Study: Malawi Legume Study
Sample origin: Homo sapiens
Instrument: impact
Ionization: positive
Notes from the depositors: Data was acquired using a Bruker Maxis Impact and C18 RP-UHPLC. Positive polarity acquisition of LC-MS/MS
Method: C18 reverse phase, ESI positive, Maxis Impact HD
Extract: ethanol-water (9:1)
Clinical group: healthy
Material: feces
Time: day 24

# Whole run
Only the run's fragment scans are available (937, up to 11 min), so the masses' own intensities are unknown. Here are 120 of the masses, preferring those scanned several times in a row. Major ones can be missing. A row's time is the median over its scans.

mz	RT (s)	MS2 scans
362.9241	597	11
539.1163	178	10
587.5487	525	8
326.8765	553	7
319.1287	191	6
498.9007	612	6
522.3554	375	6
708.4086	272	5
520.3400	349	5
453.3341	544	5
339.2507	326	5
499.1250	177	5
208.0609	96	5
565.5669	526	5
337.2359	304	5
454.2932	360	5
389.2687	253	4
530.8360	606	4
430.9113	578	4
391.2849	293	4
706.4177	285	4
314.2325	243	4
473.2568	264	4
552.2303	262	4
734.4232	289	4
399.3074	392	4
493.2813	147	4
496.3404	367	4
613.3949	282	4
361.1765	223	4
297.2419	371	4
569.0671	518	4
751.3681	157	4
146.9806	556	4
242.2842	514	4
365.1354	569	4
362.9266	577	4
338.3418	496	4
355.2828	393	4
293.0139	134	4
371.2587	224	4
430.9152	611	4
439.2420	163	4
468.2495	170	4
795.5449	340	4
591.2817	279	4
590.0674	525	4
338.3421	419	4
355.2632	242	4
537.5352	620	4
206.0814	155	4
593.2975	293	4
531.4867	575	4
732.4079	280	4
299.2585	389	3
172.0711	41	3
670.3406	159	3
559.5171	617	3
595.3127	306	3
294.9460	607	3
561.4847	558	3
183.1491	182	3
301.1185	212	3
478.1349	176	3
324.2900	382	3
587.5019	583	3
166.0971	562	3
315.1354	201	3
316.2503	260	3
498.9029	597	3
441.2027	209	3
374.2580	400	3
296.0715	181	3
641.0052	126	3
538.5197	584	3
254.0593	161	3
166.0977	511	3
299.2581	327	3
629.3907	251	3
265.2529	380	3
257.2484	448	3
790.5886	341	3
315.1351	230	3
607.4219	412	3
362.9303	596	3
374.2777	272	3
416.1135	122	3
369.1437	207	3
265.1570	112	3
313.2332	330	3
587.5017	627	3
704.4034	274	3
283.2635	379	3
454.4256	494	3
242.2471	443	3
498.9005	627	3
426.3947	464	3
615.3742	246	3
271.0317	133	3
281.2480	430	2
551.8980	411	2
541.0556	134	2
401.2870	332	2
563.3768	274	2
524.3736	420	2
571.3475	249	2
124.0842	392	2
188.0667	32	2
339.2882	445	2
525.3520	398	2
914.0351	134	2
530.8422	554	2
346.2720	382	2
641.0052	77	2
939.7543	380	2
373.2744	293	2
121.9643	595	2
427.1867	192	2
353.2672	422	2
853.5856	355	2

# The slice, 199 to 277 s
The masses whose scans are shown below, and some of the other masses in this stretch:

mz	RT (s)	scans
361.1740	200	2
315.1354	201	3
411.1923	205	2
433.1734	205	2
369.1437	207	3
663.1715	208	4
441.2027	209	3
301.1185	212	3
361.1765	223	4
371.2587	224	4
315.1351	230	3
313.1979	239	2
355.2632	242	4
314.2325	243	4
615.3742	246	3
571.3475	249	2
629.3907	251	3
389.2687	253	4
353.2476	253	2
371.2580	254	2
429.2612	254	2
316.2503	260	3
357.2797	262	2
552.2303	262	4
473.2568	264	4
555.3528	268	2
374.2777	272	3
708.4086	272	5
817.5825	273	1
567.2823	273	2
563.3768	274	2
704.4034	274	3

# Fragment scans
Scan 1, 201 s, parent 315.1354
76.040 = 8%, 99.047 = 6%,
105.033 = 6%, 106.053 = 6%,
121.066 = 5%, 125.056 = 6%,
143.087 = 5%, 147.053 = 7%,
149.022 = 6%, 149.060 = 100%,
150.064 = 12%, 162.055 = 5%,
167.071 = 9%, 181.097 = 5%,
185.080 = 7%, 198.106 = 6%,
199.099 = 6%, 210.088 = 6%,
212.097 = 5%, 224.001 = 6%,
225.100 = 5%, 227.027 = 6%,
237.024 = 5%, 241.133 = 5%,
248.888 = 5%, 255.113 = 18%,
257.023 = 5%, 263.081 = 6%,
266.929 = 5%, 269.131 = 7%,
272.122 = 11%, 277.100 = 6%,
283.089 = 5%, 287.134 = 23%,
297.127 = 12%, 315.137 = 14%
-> C17H19N2O4+; most likely C17H18N2O4 as [M+H]+. No structure assigned. Estimated probability 0.82.
Peak assignments:
- 76.040 C2H6NO2+
- 105.033 C7H5O+
- 121.066 C8H9O+
- 125.056 C2H9N2O4+
- 143.087 C11H11+
- 149.060 C9H9O2+
- 162.055 C9H8NO2+
- 167.071 C9H11O3+
- 181.097 C9H13N2O2+
- 185.080 C9H13O4+
- 241.133 C15H17N2O+ (loss of C2H2O3)
- 255.113 C15H15N2O2+ (loss of C2H4O2)
- 263.081 C16H11N2O2+
- 315.137 C17H19N2O4+ (precursor)

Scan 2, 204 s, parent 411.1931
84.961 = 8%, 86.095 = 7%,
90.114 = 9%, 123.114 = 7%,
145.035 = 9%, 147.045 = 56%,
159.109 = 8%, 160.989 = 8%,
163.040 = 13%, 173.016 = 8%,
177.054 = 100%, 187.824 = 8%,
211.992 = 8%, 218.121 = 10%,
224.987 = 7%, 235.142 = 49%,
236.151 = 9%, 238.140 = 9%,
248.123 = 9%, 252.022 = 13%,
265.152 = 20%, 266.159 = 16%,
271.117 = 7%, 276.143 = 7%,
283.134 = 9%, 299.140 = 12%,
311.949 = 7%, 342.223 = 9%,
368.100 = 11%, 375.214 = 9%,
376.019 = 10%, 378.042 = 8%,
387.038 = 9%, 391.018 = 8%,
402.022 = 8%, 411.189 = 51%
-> C23H27N2O5+; most likely C23H26N2O5 as [M+H]+. No structure assigned. Estimated probability 0.86. Likely class: Cinnamic acids and derivatives.
Ranked candidates for C23H26N2O5 [M+H]+:
- COc1cc(C=CC(=O)NCCCCNC(=O)C=Cc2ccc(O)cc2)ccc1O: 39%
- Coumaroyl feruloylputrescine, COc1cc(C=CC(=O)N(CCCCN)C(=O)C=Cc2ccc(O)cc2)ccc1O: 7%
- something else: 54%
Peak assignments:
- 86.095 C5H12N+
- 147.045 C9H7O2+
- 163.040 C9H7O3+
- 177.054 C10H9O3+
- 283.134 C18H19O3+
- 299.140 C17H19N2O3+
- 411.189 C23H27N2O5+ (precursor)

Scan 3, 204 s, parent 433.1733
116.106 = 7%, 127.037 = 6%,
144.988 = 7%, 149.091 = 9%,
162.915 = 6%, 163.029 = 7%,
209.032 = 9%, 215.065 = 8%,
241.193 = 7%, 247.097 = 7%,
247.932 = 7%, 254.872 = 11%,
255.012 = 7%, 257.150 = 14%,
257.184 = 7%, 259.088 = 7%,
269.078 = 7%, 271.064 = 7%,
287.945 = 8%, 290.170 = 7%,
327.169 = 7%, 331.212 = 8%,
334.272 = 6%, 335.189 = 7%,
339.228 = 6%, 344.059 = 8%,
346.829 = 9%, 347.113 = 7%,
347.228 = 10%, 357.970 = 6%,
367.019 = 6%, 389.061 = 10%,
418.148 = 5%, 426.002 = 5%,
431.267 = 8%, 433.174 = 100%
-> Appears at about the same time as scan 2, and together they fit one molecule, C23H26N2O5, as [M+H]+ there and [M+Na]+ here. So this ion is probably C23H26N2NaO5+.

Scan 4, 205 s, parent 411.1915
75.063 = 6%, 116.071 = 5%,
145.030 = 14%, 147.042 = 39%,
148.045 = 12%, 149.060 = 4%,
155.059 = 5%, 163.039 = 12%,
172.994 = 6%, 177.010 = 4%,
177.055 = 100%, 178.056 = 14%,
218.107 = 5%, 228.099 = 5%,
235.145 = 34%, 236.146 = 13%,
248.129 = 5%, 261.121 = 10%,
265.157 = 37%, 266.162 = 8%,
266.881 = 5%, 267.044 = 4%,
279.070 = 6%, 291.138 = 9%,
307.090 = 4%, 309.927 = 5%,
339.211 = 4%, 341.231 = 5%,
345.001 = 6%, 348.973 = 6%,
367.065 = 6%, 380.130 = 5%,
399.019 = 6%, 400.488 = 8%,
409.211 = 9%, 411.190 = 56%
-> C23H27N2O5+; most likely C23H26N2O5 as [M+H]+. No structure assigned. Estimated probability 0.93. Likely class: Cinnamic acids and derivatives.
Ranked candidates for C23H26N2O5 [M+H]+:
- COc1cc(C=CC(=O)NCCCCNC(=O)C=Cc2ccc(O)cc2)ccc1O: 39%
- Coumaroyl feruloylputrescine, COc1cc(C=CC(=O)N(CCCCN)C(=O)C=Cc2ccc(O)cc2)ccc1O: 5%
- something else: 56%
Peak assignments:
- 116.071 C5H10NO2+
- 149.060 C9H9O2+
- 155.059 C10H7N2+
- 163.039 C9H7O3+
- 177.055 C10H9O3+
- 235.145 C13H19N2O2+
- 248.129 C14H18NO3+
- 265.157 C19H21O+
- 291.138 C20H19O2+
- 411.190 C23H27N2O5+ (precursor)

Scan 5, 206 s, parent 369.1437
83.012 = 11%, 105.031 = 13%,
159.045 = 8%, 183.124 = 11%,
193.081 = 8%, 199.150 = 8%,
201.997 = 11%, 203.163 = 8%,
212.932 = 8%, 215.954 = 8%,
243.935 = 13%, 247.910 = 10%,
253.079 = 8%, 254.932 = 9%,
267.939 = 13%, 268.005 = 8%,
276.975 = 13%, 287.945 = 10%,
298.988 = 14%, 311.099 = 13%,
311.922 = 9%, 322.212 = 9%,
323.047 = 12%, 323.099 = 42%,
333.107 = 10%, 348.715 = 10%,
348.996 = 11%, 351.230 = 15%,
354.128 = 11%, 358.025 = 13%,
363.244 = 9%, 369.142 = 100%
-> Best ion formula, uncertain: C18H22N2NaO5+. This ion alone may not settle the call.

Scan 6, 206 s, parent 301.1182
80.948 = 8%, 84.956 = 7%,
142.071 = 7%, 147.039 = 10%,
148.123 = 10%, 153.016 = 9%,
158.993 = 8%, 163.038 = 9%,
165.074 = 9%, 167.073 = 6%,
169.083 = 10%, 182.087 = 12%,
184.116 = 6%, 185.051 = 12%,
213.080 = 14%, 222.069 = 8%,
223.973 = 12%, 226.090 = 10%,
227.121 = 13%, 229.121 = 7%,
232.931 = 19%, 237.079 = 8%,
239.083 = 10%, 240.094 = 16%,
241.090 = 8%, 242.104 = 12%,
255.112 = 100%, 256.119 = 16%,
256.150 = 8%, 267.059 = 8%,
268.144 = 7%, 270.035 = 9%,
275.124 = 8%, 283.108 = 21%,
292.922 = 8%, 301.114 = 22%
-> C16H17N2O4+; most likely C16H16N2O4 as [M+H]+. No structure assigned. Estimated probability 0.79.
Peak assignments:
- 147.039 C4H7N2O4+
- 163.038 C9H7O3+
- 229.121 C15H17O2+ (loss of CN2O2)
- 239.083 C14H11N2O2+ (loss of C2H6O2)
- 255.112 C15H15N2O2+ (loss of CH2O2)
- 283.108 C16H15N2O3+ (loss of H2O)

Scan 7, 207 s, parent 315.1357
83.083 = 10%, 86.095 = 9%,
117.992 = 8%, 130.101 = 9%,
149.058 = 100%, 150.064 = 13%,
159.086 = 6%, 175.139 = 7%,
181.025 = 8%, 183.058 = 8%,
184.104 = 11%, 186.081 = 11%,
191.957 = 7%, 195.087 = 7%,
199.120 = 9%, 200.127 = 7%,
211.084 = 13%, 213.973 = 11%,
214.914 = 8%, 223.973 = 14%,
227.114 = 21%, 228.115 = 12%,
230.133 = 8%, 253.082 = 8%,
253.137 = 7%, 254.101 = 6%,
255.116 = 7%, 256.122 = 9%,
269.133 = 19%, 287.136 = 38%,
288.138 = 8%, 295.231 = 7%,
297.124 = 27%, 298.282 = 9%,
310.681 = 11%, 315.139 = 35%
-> Composition C17H19N2O4+; not identified further. This scan alone may not settle the call.

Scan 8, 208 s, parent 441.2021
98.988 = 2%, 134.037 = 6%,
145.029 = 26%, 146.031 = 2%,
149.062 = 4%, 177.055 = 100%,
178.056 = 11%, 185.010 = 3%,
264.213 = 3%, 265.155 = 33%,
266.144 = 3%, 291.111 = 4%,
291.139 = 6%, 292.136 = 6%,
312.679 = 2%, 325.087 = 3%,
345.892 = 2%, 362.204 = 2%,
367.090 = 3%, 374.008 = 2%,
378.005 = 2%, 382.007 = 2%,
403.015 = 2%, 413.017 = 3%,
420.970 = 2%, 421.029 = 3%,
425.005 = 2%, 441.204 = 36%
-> Tentative: Diferuloyl putrescine (C24H28N2O6, [M+H]+), COc1cc(C=CC(=O)NCCCCNC(=O)C=Cc2ccc(O)c(OC)c2)ccc1O, or a close isomer. Class: Benzenoids / Phenols.
Peak assignments:
- 145.029 C9H5O2+
- 177.055 C10H9O3+
- 265.155 C14H21N2O3+
- 291.139 C20H19O2+
- 441.204 C24H29N2O6+ (precursor)

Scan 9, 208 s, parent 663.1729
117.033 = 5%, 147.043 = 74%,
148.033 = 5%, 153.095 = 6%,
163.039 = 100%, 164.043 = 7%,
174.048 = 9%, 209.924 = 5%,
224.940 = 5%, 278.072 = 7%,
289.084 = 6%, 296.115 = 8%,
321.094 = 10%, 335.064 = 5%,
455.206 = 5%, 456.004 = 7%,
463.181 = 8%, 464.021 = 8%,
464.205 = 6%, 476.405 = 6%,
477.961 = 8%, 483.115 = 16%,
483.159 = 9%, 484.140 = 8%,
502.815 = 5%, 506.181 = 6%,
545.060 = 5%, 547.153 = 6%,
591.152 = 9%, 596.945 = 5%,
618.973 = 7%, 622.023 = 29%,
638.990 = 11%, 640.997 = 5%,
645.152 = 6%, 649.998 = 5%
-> Best ion formula, uncertain: C34H31O14+. Estimated probability 0.58.
Ranked candidates for C34H30O14 [M+H]+:
- 3,5-Di-O-caffeoyl-4-O-coumaroylquinic acid, O=C(C=Cc1ccc(O)c(O)c1)OC1CC(O)(C(=O)O)CC(OC(=O)C=Cc2ccc(O)c(O)c2)C1OC(=O)C=Cc1ccc(O)cc1: 35%
- O=C(C=Cc1ccc(O)c(O)c1)OC1CCC(O)(C(=O)O)C(OC(=O)C=Cc2ccc(O)c(O)c2)C1OC(=O)C=Cc1ccc(O)cc1: 4%
- something else: 61%
Peak assignments:
- 117.033 C8H5O+
- 147.043 C9H7O2+
- 163.039 C9H7O3+
- 289.084 C19H13O3+
- 321.094 C16H17O7+
- 483.115 C21H23O13+
- 483.159 C33H23O4+
- 591.152 C31H27O12+ (loss of C3H4O2)

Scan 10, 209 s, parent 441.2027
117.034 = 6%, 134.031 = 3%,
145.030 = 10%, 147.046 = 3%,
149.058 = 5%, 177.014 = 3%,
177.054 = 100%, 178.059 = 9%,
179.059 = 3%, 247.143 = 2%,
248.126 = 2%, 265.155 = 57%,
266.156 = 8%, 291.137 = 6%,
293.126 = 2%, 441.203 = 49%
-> Tentative: Diferuloyl putrescine (C24H28N2O6, [M+H]+), COc1cc(C=CC(=O)NCCCCNC(=O)C=Cc2ccc(O)c(OC)c2)ccc1O, or a close isomer. Belongs to Benzenoids > Phenols.
Peak assignments:
- 117.034 C8H5O+
- 177.054 C10H9O3+
- 265.155 C14H21N2O3+
- 291.137 C20H19O2+
- 441.203 C24H29N2O6+ (precursor)

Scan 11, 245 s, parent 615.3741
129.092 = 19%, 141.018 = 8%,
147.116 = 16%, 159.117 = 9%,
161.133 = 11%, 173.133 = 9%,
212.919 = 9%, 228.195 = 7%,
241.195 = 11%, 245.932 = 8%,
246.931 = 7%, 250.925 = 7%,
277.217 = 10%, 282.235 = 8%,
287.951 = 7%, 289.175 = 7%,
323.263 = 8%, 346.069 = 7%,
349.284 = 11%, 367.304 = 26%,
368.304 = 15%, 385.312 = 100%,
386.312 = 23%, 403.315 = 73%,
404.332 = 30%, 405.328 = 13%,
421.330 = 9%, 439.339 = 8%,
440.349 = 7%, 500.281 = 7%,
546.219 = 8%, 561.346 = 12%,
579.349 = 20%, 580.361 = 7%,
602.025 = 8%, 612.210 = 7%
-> C32H55O11+; most likely C32H54O11 as [M+H]+. No structure assigned. Estimated probability 0.91. Likely class: Steroids and steroid derivatives.
Peak assignments:
- 129.092 C7H13O2+
- 141.018 C6H5O4+
- 147.116 C11H15+
- 159.117 C12H15+
- 161.133 C12H17+
- 173.133 C13H17+
- 241.195 C18H25+
- 277.217 C18H29O2+
- 385.312 C26H41O2+
- 421.330 C26H45O4+
- 439.339 C26H47O5+
- 561.346 C32H49O8+ (loss of 3 H2O)
- 579.349 C32H51O9+ (loss of 2 H2O)

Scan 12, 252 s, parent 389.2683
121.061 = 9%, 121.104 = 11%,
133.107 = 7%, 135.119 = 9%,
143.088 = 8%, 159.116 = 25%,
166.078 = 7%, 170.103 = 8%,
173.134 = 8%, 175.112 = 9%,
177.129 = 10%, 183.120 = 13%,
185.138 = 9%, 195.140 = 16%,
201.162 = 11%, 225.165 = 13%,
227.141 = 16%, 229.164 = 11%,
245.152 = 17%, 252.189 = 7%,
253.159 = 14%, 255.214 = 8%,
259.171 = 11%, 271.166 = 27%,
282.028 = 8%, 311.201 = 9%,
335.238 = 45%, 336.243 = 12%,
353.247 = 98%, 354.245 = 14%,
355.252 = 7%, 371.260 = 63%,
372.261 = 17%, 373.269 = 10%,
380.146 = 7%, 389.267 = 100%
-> Composition C24H37O4+; not identified further. Estimated probability 1.00. Likely class: Steroids and steroid derivatives.
Ranked candidates:
- CC(CCC(=O)O)C1CCC2C3C(O)C(O)C4CC(O)CCC4(C)C3CC(O)C12C as [M+H-2H2O]+: 4%
- 3,12-Diketocholanic acid, CC(CCC(=O)O)C1CCC2C3CCC4CC(=O)CCC4(C)C3CC(=O)C12C as [M+H]+: 4%
- 7-Ketodeoxycholic acid, CC(CCC(=O)O)C1CCC2C3C(=O)CC4CC(O)CCC4(C)C3CC(O)C12C as [M+H-H2O]+: 3%
- something else: 89%
Peak assignments:
- 159.116 C12H15+
- 175.112 C12H15O+
- 177.129 C12H17O+
- 225.165 C17H21+
- 245.152 C16H21O2+
- 259.171 C17H23O2+
- 311.201 C21H27O2+
- 335.238 C24H31O+ (loss of 3 H2O)
- 353.247 C24H33O2+ (loss of 2 H2O)
- 371.260 C24H35O3+ (loss of H2O)
- 389.267 C24H37O4+ (precursor)

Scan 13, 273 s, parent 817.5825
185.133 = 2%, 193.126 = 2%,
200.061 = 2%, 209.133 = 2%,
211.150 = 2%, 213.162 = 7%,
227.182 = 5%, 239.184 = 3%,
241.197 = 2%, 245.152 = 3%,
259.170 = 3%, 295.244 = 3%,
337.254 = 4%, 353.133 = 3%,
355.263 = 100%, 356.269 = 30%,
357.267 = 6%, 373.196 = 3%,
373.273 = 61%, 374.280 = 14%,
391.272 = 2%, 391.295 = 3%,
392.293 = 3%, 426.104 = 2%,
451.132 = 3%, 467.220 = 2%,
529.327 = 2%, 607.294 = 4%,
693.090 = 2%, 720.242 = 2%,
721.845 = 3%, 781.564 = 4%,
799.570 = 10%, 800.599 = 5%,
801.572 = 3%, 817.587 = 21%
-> Composition C48H81O10+; not identified further. Estimated probability 1.00. Likely class: Steroids and steroid derivatives.
Peak assignments:
- 213.162 C16H21+
- 337.254 C24H33O+
- 355.263 C24H35O2+
- 373.273 C24H37O3+
- 799.570 C48H79O9+ (loss of H2O)
- 817.587 C48H81O10+ (precursor)

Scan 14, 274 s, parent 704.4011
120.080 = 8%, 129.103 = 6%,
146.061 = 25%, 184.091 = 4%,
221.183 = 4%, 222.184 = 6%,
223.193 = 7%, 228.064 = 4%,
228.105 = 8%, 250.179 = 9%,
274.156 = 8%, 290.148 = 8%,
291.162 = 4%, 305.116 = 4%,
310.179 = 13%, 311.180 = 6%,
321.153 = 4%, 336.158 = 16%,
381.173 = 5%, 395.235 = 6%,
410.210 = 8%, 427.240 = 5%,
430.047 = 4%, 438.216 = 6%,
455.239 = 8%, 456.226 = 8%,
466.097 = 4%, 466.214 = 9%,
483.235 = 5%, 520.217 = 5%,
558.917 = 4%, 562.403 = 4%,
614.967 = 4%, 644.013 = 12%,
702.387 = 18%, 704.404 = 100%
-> Best formula C45H51F2N3O2 as [M+H]+; not identified further.
Peak assignments:
- 120.080 C8H10N+
- 129.103 C6H13N2O+
- 221.183 C11H23F2N2+
- 222.184 C14H24NO+
- 228.064 C14H8F2N+
- 250.179 C15H24NO2+
- 274.156 C15H20N3O2+
- 310.179 C20H24NO2+
- 336.158 C22H20F2N+
- 395.235 C29H31O+
- 410.210 C28H28NO2+
- 456.226 C29H28F2N3+
- 520.217 C33H28F2N3O+
- 704.404 C45H52F2N3O2+ (precursor)

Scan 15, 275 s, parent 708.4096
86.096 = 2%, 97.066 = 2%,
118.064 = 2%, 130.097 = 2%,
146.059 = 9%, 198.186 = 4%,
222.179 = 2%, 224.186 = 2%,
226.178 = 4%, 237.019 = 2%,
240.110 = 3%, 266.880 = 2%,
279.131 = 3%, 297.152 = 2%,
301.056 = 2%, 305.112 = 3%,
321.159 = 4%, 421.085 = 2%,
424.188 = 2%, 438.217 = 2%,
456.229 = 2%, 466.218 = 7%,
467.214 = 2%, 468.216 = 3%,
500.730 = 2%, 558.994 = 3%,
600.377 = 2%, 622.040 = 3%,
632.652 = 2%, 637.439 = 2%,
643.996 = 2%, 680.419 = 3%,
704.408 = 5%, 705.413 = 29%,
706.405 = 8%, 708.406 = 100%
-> Low-mass fragments fit 130.097 C5H12N3O+, 86.096 C5H12N+. Formula: undetermined. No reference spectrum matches.

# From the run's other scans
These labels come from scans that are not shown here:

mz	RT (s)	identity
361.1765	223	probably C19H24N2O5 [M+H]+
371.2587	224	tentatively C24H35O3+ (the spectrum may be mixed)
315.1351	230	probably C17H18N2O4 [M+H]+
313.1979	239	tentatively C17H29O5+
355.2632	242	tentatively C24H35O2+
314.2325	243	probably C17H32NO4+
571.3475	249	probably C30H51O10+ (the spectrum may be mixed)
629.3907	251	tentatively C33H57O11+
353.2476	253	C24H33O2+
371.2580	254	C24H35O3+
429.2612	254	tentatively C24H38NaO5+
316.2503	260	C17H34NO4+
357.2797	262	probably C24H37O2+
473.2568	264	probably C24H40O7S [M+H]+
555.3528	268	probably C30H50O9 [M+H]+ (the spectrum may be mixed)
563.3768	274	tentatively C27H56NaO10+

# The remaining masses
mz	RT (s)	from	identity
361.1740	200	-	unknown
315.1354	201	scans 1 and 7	probably C17H18N2O4 [M+H]+
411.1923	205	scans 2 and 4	probably C23H26N2O5 [M+H]+
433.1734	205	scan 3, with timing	probably [M+Na]+ of the molecule that gives 411.1923 (C23H26N2O5)
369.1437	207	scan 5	tentatively C18H22N2NaO5+
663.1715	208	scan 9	tentatively C34H31O14+
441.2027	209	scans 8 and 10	tentatively Diferuloyl putrescine or an isomer, C24H28N2O6 [M+H]+
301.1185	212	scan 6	probably C16H16N2O4 [M+H]+
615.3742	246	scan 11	probably C32H54O11 [M+H]+
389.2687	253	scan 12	C24H37O4+
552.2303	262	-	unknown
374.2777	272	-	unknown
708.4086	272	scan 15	unknown
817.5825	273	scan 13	C48H81O10+
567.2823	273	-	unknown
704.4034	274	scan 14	probably C45H51F2N3O2 [M+H]+

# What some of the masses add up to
- At 205 s, 2 masses probably come from one molecule, C23H26N2O5: 411.1923 [M+H]+ and 433.1734 [M+Na]+.